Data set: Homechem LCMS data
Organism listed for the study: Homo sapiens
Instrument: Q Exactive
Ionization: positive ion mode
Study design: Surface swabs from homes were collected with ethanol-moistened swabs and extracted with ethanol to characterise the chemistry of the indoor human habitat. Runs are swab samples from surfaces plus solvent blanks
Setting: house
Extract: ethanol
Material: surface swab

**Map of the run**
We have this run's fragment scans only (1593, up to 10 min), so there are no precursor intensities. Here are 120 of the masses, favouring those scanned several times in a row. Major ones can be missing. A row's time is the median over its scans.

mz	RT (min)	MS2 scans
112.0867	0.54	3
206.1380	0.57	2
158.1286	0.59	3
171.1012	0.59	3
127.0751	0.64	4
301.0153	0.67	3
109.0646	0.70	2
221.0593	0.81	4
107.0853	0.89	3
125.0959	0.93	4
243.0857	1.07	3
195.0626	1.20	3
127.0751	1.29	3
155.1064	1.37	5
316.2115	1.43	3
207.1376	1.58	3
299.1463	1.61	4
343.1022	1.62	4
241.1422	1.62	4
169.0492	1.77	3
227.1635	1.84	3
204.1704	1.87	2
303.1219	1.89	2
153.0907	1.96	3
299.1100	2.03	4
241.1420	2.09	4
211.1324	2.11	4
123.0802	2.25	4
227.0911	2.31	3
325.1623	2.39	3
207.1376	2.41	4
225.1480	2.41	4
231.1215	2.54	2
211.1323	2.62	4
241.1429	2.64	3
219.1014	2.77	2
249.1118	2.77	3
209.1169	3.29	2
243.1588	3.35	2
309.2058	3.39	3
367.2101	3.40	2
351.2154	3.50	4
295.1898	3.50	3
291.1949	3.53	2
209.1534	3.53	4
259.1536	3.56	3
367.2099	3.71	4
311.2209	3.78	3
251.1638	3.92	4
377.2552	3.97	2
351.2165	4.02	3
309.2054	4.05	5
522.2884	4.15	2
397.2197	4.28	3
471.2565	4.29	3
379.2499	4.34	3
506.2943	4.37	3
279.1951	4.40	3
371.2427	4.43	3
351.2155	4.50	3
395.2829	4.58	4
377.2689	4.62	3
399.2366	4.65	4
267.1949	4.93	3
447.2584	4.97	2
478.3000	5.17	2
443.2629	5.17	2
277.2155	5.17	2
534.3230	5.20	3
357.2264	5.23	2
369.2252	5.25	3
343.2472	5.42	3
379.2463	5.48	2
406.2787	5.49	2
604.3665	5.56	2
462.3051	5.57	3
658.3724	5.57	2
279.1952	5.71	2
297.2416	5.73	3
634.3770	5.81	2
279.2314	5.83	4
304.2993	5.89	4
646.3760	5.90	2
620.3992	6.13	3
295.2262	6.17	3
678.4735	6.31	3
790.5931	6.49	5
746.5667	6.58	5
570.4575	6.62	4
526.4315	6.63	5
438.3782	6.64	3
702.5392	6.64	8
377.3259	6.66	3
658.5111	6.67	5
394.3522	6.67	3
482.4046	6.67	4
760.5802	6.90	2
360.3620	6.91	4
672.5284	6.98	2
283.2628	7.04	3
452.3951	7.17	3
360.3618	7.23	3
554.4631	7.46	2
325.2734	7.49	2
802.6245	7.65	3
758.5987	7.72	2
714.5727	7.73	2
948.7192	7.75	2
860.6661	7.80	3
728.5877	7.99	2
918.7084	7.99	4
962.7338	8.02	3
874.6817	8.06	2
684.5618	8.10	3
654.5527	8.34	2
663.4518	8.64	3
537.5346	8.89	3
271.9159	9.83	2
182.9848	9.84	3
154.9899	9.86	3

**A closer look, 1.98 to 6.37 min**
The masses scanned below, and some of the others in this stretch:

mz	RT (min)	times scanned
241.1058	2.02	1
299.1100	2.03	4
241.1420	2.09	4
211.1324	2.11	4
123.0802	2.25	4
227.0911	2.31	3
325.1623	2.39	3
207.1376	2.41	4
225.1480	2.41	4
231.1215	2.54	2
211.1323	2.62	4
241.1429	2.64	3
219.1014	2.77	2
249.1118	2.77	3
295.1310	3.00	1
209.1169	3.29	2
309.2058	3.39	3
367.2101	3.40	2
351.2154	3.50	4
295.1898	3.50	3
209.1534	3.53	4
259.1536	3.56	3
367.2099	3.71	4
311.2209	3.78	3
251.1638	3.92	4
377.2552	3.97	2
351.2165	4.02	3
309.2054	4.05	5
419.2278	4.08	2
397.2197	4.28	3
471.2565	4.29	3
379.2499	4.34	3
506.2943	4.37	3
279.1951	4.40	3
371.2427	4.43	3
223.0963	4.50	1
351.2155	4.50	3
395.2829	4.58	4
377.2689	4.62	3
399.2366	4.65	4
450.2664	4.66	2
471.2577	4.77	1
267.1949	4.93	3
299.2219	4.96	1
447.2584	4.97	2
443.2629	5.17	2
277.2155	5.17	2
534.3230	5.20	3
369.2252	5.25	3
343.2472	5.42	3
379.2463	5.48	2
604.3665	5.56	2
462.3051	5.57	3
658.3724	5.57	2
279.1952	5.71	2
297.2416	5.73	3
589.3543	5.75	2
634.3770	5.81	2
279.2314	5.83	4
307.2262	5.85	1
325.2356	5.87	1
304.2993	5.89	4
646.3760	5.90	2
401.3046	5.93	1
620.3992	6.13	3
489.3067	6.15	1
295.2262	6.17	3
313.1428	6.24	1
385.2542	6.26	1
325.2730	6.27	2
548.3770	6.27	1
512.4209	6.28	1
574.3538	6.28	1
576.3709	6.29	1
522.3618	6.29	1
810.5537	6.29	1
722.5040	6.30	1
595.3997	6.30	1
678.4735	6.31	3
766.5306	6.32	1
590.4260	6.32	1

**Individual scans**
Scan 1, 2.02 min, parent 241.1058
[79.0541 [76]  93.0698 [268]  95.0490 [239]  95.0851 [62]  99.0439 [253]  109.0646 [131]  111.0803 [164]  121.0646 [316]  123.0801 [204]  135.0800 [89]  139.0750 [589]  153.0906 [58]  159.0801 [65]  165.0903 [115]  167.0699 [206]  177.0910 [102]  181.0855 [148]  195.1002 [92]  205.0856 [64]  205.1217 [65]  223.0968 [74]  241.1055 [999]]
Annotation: Ion formula probably C12H17O5+. Confidence 0.80.
Peak assignments: 241.1055 C12H17O5+ precursor; 223.0968 C12H15O4+ (loss of H2O); 205.0856 C12H13O3+ (loss of 2 H2O); 195.1002 C11H15O3+ (loss of CH2O2); 181.0855 C10H13O3+ (loss of C2H4O2); 177.0910 C11H13O2+ (loss of CH2O2 + H2O); 167.0699 C9H11O3+ (loss of C3H6O2); 165.0903 C10H13O2+ (loss of C2H4O3); 159.0801 C11H11O+; 153.0906 C9H13O2+ (loss of C3H4O3); 139.0750 C8H11O2+; 121.0646 C8H9O+; 111.0803 C7H11O+; 109.0646 C7H9O+; 99.0439 C5H7O2+; 95.0851 C7H11+; 95.0490 C6H7O+; 93.0698 C7H9+; 79.0541 C6H7+

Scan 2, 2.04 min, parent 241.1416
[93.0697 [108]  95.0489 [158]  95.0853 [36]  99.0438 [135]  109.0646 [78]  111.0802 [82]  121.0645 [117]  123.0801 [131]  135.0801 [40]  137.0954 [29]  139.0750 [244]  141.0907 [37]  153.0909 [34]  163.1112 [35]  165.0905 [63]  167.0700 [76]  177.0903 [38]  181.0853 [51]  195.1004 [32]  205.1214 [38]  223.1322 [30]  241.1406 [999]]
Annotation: C9H17N6O2+ fits the precursor's mass; [M+H]+ of C9H16N6O2. Structure not assigned.
Peak assignments: 241.1406 C9H17N6O2+ precursor; 137.0954 C7H11N3+•; 99.0438 C5H7O2+

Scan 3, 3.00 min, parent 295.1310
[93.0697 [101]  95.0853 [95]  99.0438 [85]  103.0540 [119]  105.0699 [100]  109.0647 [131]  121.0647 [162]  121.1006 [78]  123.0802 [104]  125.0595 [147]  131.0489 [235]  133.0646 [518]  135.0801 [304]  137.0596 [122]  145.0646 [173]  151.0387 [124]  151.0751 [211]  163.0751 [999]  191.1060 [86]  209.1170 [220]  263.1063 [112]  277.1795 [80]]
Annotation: The ion is C19H19O3+. Confidence 0.99.
Peak assignments: 263.1063 C18H15O2+ (loss of CH4O); 191.1060 C12H15O2+; 163.0751 C10H11O2+; 151.0751 C9H11O2+; 151.0387 C8H7O3+; 145.0646 C10H9O+; 137.0596 C8H9O2+; 133.0646 C9H9O+; 131.0489 C9H7O+; 125.0595 C7H9O2+; 121.1006 C9H13+; 121.0647 C8H9O+; 109.0647 C7H9O+; 105.0699 C8H9+; 103.0540 C8H7+; 99.0438 C5H7O2+; 95.0853 C7H11+; 93.0697 C7H9+

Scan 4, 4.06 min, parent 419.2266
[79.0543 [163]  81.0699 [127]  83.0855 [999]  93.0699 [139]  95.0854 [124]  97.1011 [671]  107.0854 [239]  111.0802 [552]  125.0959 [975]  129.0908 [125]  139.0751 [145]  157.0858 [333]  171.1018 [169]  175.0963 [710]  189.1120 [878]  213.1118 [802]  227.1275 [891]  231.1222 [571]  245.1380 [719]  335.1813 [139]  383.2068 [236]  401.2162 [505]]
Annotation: Ion formula probably C20H35O9+. This ion alone may not settle the call. Confidence 0.90.
Peak assignments: 401.2162 C20H33O8+ (loss of H2O); 383.2068 C20H31O7+ (loss of 2 H2O); 245.1380 C12H21O5+; 231.1222 C11H19O5+; 227.1275 C12H19O4+; 213.1118 C11H17O4+; 189.1120 C9H17O4+; 175.0963 C8H15O4+; 171.1018 C9H15O3+; 157.0858 C8H13O3+; 139.0751 C8H11O2+; 129.0908 C7H13O2+; 111.0802 C7H11O+; 107.0854 C8H11+; 97.1011 C7H13+; 95.0854 C7H11+; 93.0699 C7H9+; 83.0855 C6H11+; 81.0699 C6H9+; 79.0543 C6H7+

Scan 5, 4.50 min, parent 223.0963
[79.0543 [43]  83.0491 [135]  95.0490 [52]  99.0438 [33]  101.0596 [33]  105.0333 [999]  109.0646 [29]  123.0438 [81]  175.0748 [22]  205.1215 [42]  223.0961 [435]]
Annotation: The ion is C12H15O4+. Confidence 1.00. Class: Benzene and substituted derivatives.
Peak assignments: 223.0961 C12H15O4+ precursor; 123.0438 C7H7O2+; 105.0333 C7H5O+; 95.0490 C6H7O+; 83.0491 C5H7O+; 79.0543 C6H7+

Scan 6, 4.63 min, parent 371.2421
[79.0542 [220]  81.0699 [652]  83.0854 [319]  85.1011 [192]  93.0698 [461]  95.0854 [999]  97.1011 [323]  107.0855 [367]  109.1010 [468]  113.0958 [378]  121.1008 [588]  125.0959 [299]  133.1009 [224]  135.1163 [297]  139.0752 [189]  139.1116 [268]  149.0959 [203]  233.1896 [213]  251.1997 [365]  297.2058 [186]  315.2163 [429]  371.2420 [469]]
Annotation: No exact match. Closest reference: a known compound, O=C(O)CCCCCCCCCCC(=O)CCCCC(=O)O ([M+H]+ 315.2166), shifted by +56.0262 (+C3H4O). Likely C20H34O6, observed as [M+H]+. The scaffold is a hypothesis.
Peak assignments: 371.2420 C20H35O6+ precursor; 297.2058 C17H29O4+ (loss of C3H6O2); 251.1997 C16H27O2+; 233.1896 C16H25O+; 149.0959 C10H13O+; 139.1116 C9H15O+; 135.1163 C10H15+; 133.1009 C10H13+; 121.1008 C9H13+; 109.1010 C8H13+; 107.0855 C8H11+; 97.1011 C7H13+; 95.0854 C7H11+; 93.0698 C7H9+; 83.0854 C6H11+; 81.0699 C6H9+; 79.0542 C6H7+

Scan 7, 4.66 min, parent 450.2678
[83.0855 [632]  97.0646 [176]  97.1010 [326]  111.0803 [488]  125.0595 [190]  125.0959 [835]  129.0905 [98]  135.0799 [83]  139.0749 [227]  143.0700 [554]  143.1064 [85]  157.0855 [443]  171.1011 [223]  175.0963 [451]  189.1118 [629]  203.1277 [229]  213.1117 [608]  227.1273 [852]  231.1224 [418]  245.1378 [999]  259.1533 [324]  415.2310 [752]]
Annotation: The ion is C21H40NO9+. Confidence 0.91.
Peak assignments: 415.2310 C21H35O8+ (loss of H2O + NH3); 259.1533 C13H23O5+; 245.1378 C12H21O5+; 231.1224 C11H19O5+; 227.1273 C12H19O4+; 213.1117 C11H17O4+; 203.1277 C10H19O4+; 189.1118 C9H17O4+; 175.0963 C8H15O4+; 171.1011 C9H15O3+; 157.0855 C8H13O3+; 143.1064 C8H15O2+; 143.0700 C7H11O3+; 139.0749 C8H11O2+; 129.0905 C7H13O2+; 125.0595 C7H9O2+; 111.0803 C7H11O+; 97.1010 C7H13+; 97.0646 C6H9O+; 83.0855 C6H11+

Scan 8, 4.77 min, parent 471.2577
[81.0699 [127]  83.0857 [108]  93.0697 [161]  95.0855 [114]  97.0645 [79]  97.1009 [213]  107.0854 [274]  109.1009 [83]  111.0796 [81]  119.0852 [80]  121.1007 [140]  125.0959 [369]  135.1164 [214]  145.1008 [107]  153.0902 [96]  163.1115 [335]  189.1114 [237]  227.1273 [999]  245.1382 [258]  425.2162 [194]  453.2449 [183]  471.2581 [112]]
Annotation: Ion formula probably C24H39O9+. Confidence 0.89.
Peak assignments: 471.2581 C24H39O9+ precursor; 425.2162 C22H33O8+ (loss of C2H6O); 245.1382 C12H21O5+; 227.1273 C12H19O4+; 189.1114 C9H17O4+; 163.1115 C11H15O+; 153.0902 C9H13O2+; 145.1008 C11H13+; 135.1164 C10H15+; 121.1007 C9H13+; 119.0852 C9H11+; 111.0796 C7H11O+; 109.1009 C8H13+; 107.0854 C8H11+; 97.1009 C7H13+; 97.0645 C6H9O+; 95.0855 C7H11+; 93.0697 C7H9+; 83.0857 C6H11+; 81.0699 C6H9+

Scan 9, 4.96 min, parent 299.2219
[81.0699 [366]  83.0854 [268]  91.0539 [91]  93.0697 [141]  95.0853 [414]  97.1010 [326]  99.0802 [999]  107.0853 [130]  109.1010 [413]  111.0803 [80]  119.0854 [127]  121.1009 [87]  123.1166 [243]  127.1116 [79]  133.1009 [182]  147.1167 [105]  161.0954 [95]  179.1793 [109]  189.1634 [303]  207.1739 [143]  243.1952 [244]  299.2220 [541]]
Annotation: Ion formula probably C17H31O4+. This ion alone may not settle the call. Confidence 0.87.
Peak assignments: 299.2220 C17H31O4+ precursor; 243.1952 C14H27O3+ (loss of C3H4O); 207.1739 C14H23O+ (loss of C3H8O3); 189.1634 C14H21+; 179.1793 C13H23+; 161.0954 C11H13O+; 147.1167 C11H15+; 133.1009 C10H13+; 127.1116 C8H15O+; 123.1166 C9H15+; 121.1009 C9H13+; 119.0854 C9H11+; 111.0803 C7H11O+; 109.1010 C8H13+; 107.0853 C8H11+; 99.0802 C6H11O+; 97.1010 C7H13+; 95.0853 C7H11+; 93.0697 C7H9+; 91.0539 C7H7+; 83.0854 C6H11+; 81.0699 C6H9+

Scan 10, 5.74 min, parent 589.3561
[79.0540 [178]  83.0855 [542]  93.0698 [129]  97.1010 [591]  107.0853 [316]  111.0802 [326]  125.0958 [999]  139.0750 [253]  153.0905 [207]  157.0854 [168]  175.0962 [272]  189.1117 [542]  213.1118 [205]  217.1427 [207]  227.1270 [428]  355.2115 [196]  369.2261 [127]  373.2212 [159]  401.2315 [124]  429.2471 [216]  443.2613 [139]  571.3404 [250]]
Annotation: C30H53O11+; most likely C30H52O11 as [M+H]+. No structure assigned. Confidence 0.94.
Peak assignments: 443.2613 C23H39O8+; 429.2471 C22H37O8+; 373.2212 C19H33O7+; 369.2261 C20H33O6+; 355.2115 C19H31O6+; 227.1270 C12H19O4+; 217.1427 C11H21O4+; 213.1118 C11H17O4+; 189.1117 C9H17O4+; 175.0962 C8H15O4+; 157.0854 C8H13O3+; 153.0905 C9H13O2+; 139.0750 C8H11O2+; 111.0802 C7H11O+; 107.0853 C8H11+; 97.1010 C7H13+; 93.0698 C7H9+; 83.0855 C6H11+; 79.0540 C6H7+

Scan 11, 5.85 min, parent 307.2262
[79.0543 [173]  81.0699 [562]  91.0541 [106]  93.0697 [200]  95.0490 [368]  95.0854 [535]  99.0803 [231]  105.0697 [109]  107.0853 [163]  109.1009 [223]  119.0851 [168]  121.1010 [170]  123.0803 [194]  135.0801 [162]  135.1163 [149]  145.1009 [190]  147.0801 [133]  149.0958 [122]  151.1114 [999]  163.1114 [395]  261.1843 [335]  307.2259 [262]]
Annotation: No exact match. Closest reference: FA 18:2;O ([M+H-H2O]+ 279.2319), shifted by +27.9949 (+CO). That gives C19H31O3+. Treat the relationship as a lead only.
Peak assignments: 307.2259 C19H31O3+ precursor; 163.1114 C11H15O+; 151.1114 C10H15O+; 149.0958 C10H13O+; 147.0801 C10H11O+; 145.1009 C11H13+; 135.1163 C10H15+; 121.1010 C9H13+; 119.0851 C9H11+; 109.1009 C8H13+; 107.0853 C8H11+; 105.0697 C8H9+; 99.0803 C6H11O+; 95.0854 C7H11+; 95.0490 C6H7O+; 93.0697 C7H9+; 91.0541 C7H7+; 81.0699 C6H9+; 79.0543 C6H7+

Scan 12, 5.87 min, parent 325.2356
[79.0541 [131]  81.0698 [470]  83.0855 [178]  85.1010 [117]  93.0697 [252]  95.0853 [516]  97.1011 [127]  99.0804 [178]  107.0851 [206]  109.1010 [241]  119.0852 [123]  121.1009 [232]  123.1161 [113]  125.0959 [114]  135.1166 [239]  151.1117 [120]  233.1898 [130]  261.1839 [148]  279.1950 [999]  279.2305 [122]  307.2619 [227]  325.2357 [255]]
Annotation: Tentatively the lipid FA 17:3;O2 ethyl ester (C19H32O4, [M+H]+). Confidence 0.57.
Peak assignments: 325.2357 C19H33O4+ precursor; 279.2305 C18H31O2+ (loss of CH2O2); 279.1950 C17H27O3+ (loss of C2H6O); 261.1839 C17H25O2+; 233.1898 C16H25O+ (loss of C3H8O3); 151.1117 C10H15O+; 135.1166 C10H15+; 123.1161 C9H15+; 121.1009 C9H13+; 119.0852 C9H11+; 109.1010 C8H13+; 107.0851 C8H11+; 99.0804 C6H11O+; 97.1011 C7H13+; 95.0853 C7H11+; 93.0697 C7H9+; 85.1010 C6H13+; 83.0855 C6H11+; 81.0698 C6H9+; 79.0541 C6H7+

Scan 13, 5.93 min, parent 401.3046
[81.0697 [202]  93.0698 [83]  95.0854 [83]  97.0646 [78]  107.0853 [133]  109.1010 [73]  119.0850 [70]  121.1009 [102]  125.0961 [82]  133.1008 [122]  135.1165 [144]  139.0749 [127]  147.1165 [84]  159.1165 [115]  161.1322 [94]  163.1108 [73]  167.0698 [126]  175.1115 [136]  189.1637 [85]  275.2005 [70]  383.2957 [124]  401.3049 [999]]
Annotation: The ion is C26H41O3+. Confidence 1.00. Class: Steroids and steroid derivatives.
Peak assignments: 401.3049 C26H41O3+ precursor; 383.2957 C26H39O2+ (loss of H2O); 275.2005 C18H27O2+; 189.1637 C14H21+; 175.1115 C12H15O+; 167.0698 C9H11O3+; 163.1108 C11H15O+; 161.1322 C12H17+; 159.1165 C12H15+; 147.1165 C11H15+; 139.0749 C8H11O2+; 135.1165 C10H15+; 133.1008 C10H13+; 121.1009 C9H13+; 119.0850 C9H11+; 109.1010 C8H13+; 107.0853 C8H11+; 97.0646 C6H9O+; 95.0854 C7H11+; 93.0698 C7H9+; 81.0697 C6H9+
Chance of each structure for C26H40O3 [M+H]+: CCC(=O)CCC(C)C1CCC2C3CCC4=CC(=O)CCC4(C)C3(O)CCC12C 0.07; CCC(=O)CCC(C)C1CCC2C3C(=O)C=C4CC(O)CCC4(C)C3CCC12C (in silico) 0.06; other 0.87

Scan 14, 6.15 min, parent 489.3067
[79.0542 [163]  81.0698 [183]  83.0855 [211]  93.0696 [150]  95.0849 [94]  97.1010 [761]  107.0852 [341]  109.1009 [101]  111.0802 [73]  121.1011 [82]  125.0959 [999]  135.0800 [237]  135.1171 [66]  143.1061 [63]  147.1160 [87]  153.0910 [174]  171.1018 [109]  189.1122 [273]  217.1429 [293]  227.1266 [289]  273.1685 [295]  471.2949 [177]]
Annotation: C25H45O9+; most likely C25H44O9 as [M+H]+. No structure assigned. Confidence 0.94.
Peak assignments: 471.2949 C25H43O8+ (loss of H2O); 273.1685 C14H25O5+; 227.1266 C12H19O4+; 217.1429 C11H21O4+; 189.1122 C9H17O4+; 171.1018 C9H15O3+; 153.0910 C9H13O2+; 147.1160 C11H15+; 143.1061 C8H15O2+; 135.1171 C10H15+; 121.1011 C9H13+; 111.0802 C7H11O+; 109.1009 C8H13+; 107.0852 C8H11+; 97.1010 C7H13+; 95.0849 C7H11+; 93.0696 C7H9+; 83.0855 C6H11+; 81.0698 C6H9+; 79.0542 C6H7+
Chance of each structure for C25H44O9 [M+H]+: CCCCOC(=O)CCCCCCCC(=O)OC(CO)COC(=O)CCCCCCCC(=O)O 0.05; CCOC(=O)CCCCCCCC(=O)OCC(O)COC(=O)CCCCCCCC(=O)OCC (in silico) 0.05; other 0.90

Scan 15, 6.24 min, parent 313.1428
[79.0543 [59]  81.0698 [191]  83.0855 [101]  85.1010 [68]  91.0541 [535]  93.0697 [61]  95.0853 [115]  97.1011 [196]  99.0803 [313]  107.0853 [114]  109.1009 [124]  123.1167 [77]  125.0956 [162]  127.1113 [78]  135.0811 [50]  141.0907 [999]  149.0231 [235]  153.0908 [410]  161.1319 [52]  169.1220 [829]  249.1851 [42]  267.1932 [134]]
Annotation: Likely Benzyl butyl phthalate, CCCCOC(=O)c1ccccc1C(=O)OCc1ccccc1 or a close isomer (C19H20O4, [M+H]+). Confidence 0.80. Class: Benzene and substituted derivatives.
Peak assignments: 161.1319 C12H17+; 153.0908 C9H13O2+; 149.0231 C8H5O3+; 141.0907 C8H13O2+; 127.1113 C8H15O+; 123.1167 C9H15+; 109.1009 C8H13+; 107.0853 C8H11+; 99.0803 C6H11O+; 97.1011 C7H13+; 95.0853 C7H11+; 93.0697 C7H9+; 91.0541 C7H7+; 85.1010 C6H13+; 83.0855 C6H11+; 81.0698 C6H9+; 79.0543 C6H7+

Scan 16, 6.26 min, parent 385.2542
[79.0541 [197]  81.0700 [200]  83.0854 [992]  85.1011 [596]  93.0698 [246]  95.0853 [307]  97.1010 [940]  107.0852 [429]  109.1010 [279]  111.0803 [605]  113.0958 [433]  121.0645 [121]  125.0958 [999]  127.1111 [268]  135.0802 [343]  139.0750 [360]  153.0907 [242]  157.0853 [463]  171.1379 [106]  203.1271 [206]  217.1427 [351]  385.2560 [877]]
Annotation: Fragments with one fitting formula: 171.1379 C10H19O2+, 111.0803 C7H11O+, 109.1010 C8H13+, 107.0852 C8H11+, 97.1010 C7H13+, 95.0853 C7H11+, 93.0698 C7H9+, 85.1011 C6H13+, 83.0854 C6H11+, 81.0700 C6H9+, 79.0541 C6H7+.

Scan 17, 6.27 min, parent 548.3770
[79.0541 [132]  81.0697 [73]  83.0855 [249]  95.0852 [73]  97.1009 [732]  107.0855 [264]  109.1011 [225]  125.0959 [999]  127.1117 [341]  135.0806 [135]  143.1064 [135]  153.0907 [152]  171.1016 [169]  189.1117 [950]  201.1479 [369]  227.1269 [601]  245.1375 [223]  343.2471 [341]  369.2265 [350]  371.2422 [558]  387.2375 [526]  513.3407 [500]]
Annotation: Ion formula probably C28H54NO9+.
Peak assignments: 513.3407 C28H49O8+ (loss of H2O + NH3); 387.2375 C20H35O7+; 371.2422 C20H35O6+; 343.2471 C19H35O5+; 245.1375 C12H21O5+; 227.1269 C12H19O4+; 201.1479 C11H21O3+; 189.1117 C9H17O4+; 171.1016 C9H15O3+; 153.0907 C9H13O2+; 143.1064 C8H15O2+; 127.1117 C8H15O+; 109.1011 C8H13+; 107.0855 C8H11+; 97.1009 C7H13+; 95.0852 C7H11+; 83.0855 C6H11+; 81.0697 C6H9+; 79.0541 C6H7+

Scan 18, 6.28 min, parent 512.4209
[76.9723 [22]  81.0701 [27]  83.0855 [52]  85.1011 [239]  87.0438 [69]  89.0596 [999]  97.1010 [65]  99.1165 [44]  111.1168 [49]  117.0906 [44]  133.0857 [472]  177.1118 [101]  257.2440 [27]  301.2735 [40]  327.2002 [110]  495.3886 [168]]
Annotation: Fragments with one fitting formula: 133.0857 C6H13O3+, 97.1010 C7H13+, 89.0596 C4H9O2+, 87.0438 C4H7O2+, 85.1011 C6H13+, 83.0855 C6H11+. Possible markers: 133.0857 (polyethylene glycol unit), 89.0596 (polyethylene glycol unit).

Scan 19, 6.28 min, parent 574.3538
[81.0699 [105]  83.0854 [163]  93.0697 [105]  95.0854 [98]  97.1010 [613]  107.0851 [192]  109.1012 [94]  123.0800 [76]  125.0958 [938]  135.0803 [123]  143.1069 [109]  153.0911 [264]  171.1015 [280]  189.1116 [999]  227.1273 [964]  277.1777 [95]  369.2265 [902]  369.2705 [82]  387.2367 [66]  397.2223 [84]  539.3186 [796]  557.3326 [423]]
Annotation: Neutral losses: H2O + NH3 to 539.3186. Fragments with one fitting formula: 171.1015 C9H15O3+, 143.1069 C8H15O2+, 109.1012 C8H13+, 107.0851 C8H11+, 97.1010 C7H13+, 95.0854 C7H11+, 93.0697 C7H9+, 83.0854 C6H11+, 81.0699 C6H9+.

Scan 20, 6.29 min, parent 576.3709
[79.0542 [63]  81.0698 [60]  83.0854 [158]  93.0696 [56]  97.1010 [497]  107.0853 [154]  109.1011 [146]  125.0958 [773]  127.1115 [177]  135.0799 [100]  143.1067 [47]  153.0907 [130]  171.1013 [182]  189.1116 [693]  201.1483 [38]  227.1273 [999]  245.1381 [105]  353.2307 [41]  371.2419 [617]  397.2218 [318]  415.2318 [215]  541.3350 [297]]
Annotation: Ion formula probably C29H54NO10+.
Peak assignments: 541.3350 C29H49O9+ (loss of H2O + NH3); 415.2318 C21H35O8+; 371.2419 C20H35O6+; 353.2307 C20H33O5+; 245.1381 C12H21O5+; 227.1273 C12H19O4+; 189.1116 C9H17O4+; 171.1013 C9H15O3+; 153.0907 C9H13O2+; 143.1067 C8H15O2+; 127.1115 C8H15O+; 109.1011 C8H13+; 107.0853 C8H11+; 97.1010 C7H13+; 93.0696 C7H9+; 83.0854 C6H11+; 81.0698 C6H9+; 79.0542 C6H7+

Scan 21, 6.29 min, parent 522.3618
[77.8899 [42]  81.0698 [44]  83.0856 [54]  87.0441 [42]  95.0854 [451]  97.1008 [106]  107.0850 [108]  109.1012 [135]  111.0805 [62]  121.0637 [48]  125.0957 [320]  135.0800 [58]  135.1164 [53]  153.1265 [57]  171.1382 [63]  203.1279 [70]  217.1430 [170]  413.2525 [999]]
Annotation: Ion formula probably C26H52NO9+. Confidence 0.53.
Peak assignments: 217.1430 C11H21O4+; 203.1279 C10H19O4+; 171.1382 C10H19O2+; 153.1265 C10H17O+; 135.1164 C10H15+; 121.0637 C8H9O+; 111.0805 C7H11O+; 109.1012 C8H13+; 107.0850 C8H11+; 97.1008 C7H13+; 95.0854 C7H11+; 87.0441 C4H7O2+; 83.0856 C6H11+; 81.0698 C6H9+

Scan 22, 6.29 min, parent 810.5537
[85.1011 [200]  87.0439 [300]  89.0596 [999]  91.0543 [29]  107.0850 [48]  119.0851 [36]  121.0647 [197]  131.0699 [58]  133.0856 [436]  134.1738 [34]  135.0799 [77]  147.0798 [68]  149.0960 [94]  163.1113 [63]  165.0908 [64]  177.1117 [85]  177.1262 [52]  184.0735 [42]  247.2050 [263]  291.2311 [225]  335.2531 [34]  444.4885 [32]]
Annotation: [M+NH4]+ of C41H76O14; a weak lead is CCCCCCCCCc1ccc(OCCOCCOCCOCCOCCOCCOCCOCCOCCOCCOCCOCCOCCO)cc1 or something close to it. Confidence 0.52.
Peak assignments: 291.2311 C19H31O2+; 247.2050 C17H27O+; 177.1262 C12H17O+; 177.1117 C8H17O4+; 165.0908 C10H13O2+; 163.1113 C11H15O+; 149.0960 C10H13O+; 147.0798 C10H11O+; 133.0856 C6H13O3+; 131.0699 C6H11O3+; 121.0647 C8H9O+; 107.0850 C8H11+; 89.0596 C4H9O2+; 87.0439 C4H7O2+; 85.1011 C6H13+
Chance of each structure for C41H76O14 [M+NH4]+: CCCCCCCCCc1ccc(OCCOCCOCCOCCOCCOCCOCCOCCOCCOCCOCCOCCOCCO)cc1 0.23; CCCCCCC(C)(C)c1ccc(OCCOCCOCCOCCOCCOCCOCCOCCOCCOCCOCCOCCOCCO)cc1 0.05; CCC(C)CCC(CC)c1ccc(OCCOCCOCCOCCOCCOCCOCCOCCOCCOCCOCCOCCOCCO)cc1 0.05; CCCCCC(C)(CC)c1ccc(OCCOCCOCCOCCOCCOCCOCCOCCOCCOCCOCCOCCOCCO)cc1 0.03; other 0.64

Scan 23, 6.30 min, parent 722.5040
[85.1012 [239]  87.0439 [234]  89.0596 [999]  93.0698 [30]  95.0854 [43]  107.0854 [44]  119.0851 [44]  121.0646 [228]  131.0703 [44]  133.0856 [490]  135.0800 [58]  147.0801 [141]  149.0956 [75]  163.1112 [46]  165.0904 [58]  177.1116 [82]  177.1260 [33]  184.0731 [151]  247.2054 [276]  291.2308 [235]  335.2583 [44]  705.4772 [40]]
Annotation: C37H72NO12+; most likely C37H68O12 as [M+NH4]+. No structure assigned. Confidence 0.76.
Peak assignments: 335.2583 C21H35O3+; 291.2308 C19H31O2+; 247.2054 C17H27O+; 177.1116 C8H17O4+; 165.0904 C10H13O2+; 163.1112 C11H15O+; 149.0956 C10H13O+; 147.0801 C10H11O+; 133.0856 C6H13O3+; 131.0703 C6H11O3+; 121.0646 C8H9O+; 119.0851 C9H11+; 107.0854 C8H11+; 95.0854 C7H11+; 89.0596 C4H9O2+; 87.0439 C4H7O2+; 85.1012 C6H13+
Chance of each structure for C37H68O12 [M+NH4]+: CCCCCCCCCc1ccc(OCCOCCOCCOCCOCCOCCOCCOCCOCCOCCOCCO)cc1 0.26; CCCCCCC(C)(C)c1ccc(OCCOCCOCCOCCOCCOCCOCCOCCOCCOCCOCCO)cc1 0.08; other 0.66

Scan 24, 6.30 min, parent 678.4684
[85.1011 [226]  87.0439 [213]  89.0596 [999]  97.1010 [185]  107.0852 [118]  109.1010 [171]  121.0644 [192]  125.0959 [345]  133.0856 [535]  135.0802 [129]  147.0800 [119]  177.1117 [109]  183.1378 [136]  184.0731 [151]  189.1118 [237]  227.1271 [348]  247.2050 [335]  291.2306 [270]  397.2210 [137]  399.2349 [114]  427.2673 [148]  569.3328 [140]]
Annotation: Ion formula probably C35H69NO9P+. The call may need more than this one scan. Confidence 0.52.
Peak assignments: 291.2306 C19H31O2+; 247.2050 C17H27O+; 227.1271 C12H19O4+; 189.1118 C9H17O4+; 184.0731 C5H15NO4P+; 183.1378 C11H19O2+; 147.0800 C10H11O+; 121.0644 C8H9O+; 109.1010 C8H13+; 107.0852 C8H11+; 97.1010 C7H13+; 87.0439 C4H7O2+; 85.1011 C6H13+

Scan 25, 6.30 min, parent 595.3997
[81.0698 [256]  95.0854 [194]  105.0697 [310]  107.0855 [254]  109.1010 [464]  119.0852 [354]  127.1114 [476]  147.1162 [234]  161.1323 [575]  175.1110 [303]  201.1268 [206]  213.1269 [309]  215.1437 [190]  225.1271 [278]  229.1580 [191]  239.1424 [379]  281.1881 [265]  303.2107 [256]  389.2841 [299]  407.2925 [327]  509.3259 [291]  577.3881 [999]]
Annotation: Ion formula probably C37H55O6+. This ion alone may not settle the call. Confidence 0.56.
Peak assignments: 577.3881 C37H53O5+ (loss of H2O); 509.3259 C32H45O5+ (loss of C5H10O); 407.2925 C28H39O2+; 389.2841 C28H37O+; 303.2107 C23H27+; 281.1881 C20H25O+; 239.1424 C17H19O+; 229.1580 C16H21O+; 225.1271 C16H17O+; 215.1437 C15H19O+; 213.1269 C15H17O+; 201.1268 C14H17O+; 175.1110 C12H15O+; 161.1323 C12H17+; 147.1162 C11H15+; 127.1114 C8H15O+; 119.0852 C9H11+; 109.1010 C8H13+; 107.0855 C8H11+; 105.0697 C8H9+; 95.0854 C7H11+; 81.0698 C6H9+

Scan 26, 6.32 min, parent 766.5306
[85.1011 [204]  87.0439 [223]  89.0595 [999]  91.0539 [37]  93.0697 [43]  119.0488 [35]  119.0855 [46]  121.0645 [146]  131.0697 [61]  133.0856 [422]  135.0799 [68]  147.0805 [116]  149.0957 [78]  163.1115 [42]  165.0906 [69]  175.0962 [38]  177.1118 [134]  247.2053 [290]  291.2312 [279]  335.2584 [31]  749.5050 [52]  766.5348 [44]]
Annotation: [M+NH4]+ of C39H72O13; a weak lead is CCCCCCCCCc1ccc(OCCOCCOCCOCCOCCOCCOCCOCCOCCOCCOCCOCCO)cc1 or something close to it. Confidence 0.52.
Peak assignments: 766.5348 C39H76NO13+ precursor; 749.5050 C39H73O13+ (loss of NH3); 291.2312 C19H31O2+; 247.2053 C17H27O+; 177.1118 C8H17O4+; 165.0906 C10H13O2+; 163.1115 C11H15O+; 149.0957 C10H13O+; 147.0805 C10H11O+; 133.0856 C6H13O3+; 131.0697 C6H11O3+; 121.0645 C8H9O+; 119.0855 C9H11+; 93.0697 C7H9+; 89.0595 C4H9O2+; 87.0439 C4H7O2+; 85.1011 C6H13+
Chance of each structure for C39H72O13 [M+NH4]+: CCCCCCCCCc1ccc(OCCOCCOCCOCCOCCOCCOCCOCCOCCOCCOCCOCCO)cc1 0.33; CCCCCCC(C)(C)c1ccc(OCCOCCOCCOCCOCCOCCOCCOCCOCCOCCOCCOCCO)cc1 0.04; other 0.63

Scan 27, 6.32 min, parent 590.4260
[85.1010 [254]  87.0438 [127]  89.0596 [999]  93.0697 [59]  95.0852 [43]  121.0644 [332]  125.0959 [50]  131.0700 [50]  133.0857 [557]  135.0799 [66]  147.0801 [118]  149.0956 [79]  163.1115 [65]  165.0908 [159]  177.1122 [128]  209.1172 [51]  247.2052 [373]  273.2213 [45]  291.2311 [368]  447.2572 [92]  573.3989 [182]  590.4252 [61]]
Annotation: [M+NH4]+ of C31H56O9; a weak lead is CCCCCCCCCc1ccc(OCCOCCOCCOCCOCCOCCOCCOCCO)cc1 or something close to it. Confidence 0.52. Class: Phenol ethers.
Peak assignments: 590.4252 C31H60NO9+ precursor; 573.3989 C31H57O9+ (loss of NH3); 447.2572 C22H39O9+; 291.2311 C19H31O2+; 273.2213 C19H29O+; 247.2052 C17H27O+; 209.1172 C12H17O3+; 165.0908 C10H13O2+; 163.1115 C11H15O+; 149.0956 C10H13O+; 147.0801 C10H11O+; 131.0700 C6H11O3+; 121.0644 C8H9O+; 95.0852 C7H11+; 93.0697 C7H9+; 87.0438 C4H7O2+; 85.1010 C6H13+
Chance of each structure for C31H56O9 [M+NH4]+: CCCCCCCCCc1ccc(OCCOCCOCCOCCOCCOCCOCCOCCO)cc1 0.30; CCCCCCC(C)(C)c1ccc(OCCOCCOCCOCCOCCOCCOCCOCCO)cc1 0.20; other 0.50

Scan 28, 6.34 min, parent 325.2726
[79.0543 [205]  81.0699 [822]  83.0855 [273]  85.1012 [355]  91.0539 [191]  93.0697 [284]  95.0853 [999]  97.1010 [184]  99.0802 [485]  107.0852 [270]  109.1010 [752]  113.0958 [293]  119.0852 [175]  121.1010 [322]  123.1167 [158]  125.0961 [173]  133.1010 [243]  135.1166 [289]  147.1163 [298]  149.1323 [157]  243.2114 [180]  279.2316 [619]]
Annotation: C20H37O3+; most likely C20H36O3 as [M+H]+. No structure assigned. Confidence 0.87. Class: Fatty Acyls.
Peak assignments: 279.2316 C18H31O2+ (loss of C2H6O); 243.2114 C18H27+; 149.1323 C11H17+; 147.1163 C11H15+; 135.1166 C10H15+; 133.1010 C10H13+; 123.1167 C9H15+; 121.1010 C9H13+; 119.0852 C9H11+; 113.0958 C7H13O+; 109.1010 C8H13+; 107.0852 C8H11+; 99.0802 C6H11O+; 97.1010 C7H13+; 95.0853 C7H11+; 93.0697 C7H9+; 91.0539 C7H7+; 85.1012 C6H13+; 83.0855 C6H11+; 81.0699 C6H9+; 79.0543 C6H7+

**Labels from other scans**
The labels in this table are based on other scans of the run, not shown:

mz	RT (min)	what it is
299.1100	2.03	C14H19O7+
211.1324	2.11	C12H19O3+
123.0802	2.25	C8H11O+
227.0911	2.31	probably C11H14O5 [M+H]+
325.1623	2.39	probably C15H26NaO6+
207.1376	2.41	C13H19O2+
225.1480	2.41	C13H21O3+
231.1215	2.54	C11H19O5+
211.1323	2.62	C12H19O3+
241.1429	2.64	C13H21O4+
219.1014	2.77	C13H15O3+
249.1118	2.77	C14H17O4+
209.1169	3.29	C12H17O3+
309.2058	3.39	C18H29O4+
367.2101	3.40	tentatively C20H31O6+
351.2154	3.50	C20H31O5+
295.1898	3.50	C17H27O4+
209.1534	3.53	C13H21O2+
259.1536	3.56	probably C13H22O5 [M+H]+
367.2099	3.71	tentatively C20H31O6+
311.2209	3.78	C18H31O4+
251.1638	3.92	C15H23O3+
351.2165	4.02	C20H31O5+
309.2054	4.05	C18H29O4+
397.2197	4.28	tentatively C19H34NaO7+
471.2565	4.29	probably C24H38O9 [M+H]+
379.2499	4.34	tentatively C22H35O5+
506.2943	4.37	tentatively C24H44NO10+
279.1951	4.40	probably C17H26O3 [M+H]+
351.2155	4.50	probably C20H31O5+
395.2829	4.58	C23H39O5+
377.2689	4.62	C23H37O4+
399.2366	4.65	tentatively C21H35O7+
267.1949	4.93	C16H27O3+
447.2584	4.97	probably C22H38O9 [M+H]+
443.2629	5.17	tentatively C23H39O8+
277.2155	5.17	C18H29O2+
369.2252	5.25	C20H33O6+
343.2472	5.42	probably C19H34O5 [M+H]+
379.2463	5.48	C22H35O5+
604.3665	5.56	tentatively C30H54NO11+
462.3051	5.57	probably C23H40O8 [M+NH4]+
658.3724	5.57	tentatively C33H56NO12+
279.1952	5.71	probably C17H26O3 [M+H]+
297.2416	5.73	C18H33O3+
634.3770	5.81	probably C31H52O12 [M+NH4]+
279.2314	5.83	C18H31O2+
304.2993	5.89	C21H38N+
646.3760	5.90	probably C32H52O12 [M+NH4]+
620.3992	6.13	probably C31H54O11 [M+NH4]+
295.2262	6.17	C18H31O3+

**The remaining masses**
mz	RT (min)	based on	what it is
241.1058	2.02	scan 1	tentatively C12H17O5+
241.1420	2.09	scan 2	probably C9H16N6O2 [M+H]+
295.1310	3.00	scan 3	C19H19O3+
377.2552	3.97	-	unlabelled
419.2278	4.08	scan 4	tentatively C20H35O9+
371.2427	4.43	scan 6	probably C20H34O6 [M+H]+
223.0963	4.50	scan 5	C12H15O4+
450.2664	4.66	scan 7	C21H40NO9+
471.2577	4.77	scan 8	tentatively C24H39O9+
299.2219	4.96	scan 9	tentatively C17H31O4+
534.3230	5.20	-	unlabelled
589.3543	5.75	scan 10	probably C30H52O11 [M+H]+
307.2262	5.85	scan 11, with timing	probably [M+H-H2O]+ of the molecule that gives 325.2356 (tentatively FA 17:3;O2 ethyl ester)
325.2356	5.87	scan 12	tentatively FA 17:3;O2 ethyl ester, C19H32O4 [M+H]+
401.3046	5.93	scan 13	C26H41O3+
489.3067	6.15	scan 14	probably C25H44O9 [M+H]+
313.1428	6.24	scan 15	likely Benzyl butyl phthalate or an isomer, C19H20O4 [M+H]+, usually a lab contaminant
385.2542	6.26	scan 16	unlabelled
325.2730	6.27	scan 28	probably C20H36O3 [M+H]+
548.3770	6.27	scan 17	tentatively C28H54NO9+
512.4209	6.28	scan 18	unlabelled
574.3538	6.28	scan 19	unlabelled
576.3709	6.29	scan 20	tentatively C29H54NO10+
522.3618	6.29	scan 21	tentatively C26H52NO9+
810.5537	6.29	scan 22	tentatively CCCCCCCCCc1ccc(OCCOCCOCCOCCOCCOCCOCCOCCOCCOCCOCCOCCOCCO)cc1 or an isomer, C41H76O14 [M+NH4]+, usually a lab contaminant
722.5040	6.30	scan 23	probably C37H68O12 [M+NH4]+
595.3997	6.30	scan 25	tentatively C37H55O6+
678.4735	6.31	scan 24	tentatively C35H69NO9P+
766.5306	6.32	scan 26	tentatively CCCCCCCCCc1ccc(OCCOCCOCCOCCOCCOCCOCCOCCOCCOCCOCCOCCO)cc1 or an isomer, C39H72O13 [M+NH4]+, usually a lab contaminant
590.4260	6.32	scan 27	tentatively CCCCCCCCCc1ccc(OCCOCCOCCOCCOCCOCCOCCOCCO)cc1 or an isomer, C31H56O9 [M+NH4]+, usually a lab contaminant

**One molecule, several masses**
- At 5.87 min, 2 masses probably come from one molecule, tentatively FA 17:3;O2 ethyl ester (C19H32O4): 325.2356 [M+H]+ and 307.2262 [M+H-H2O]+.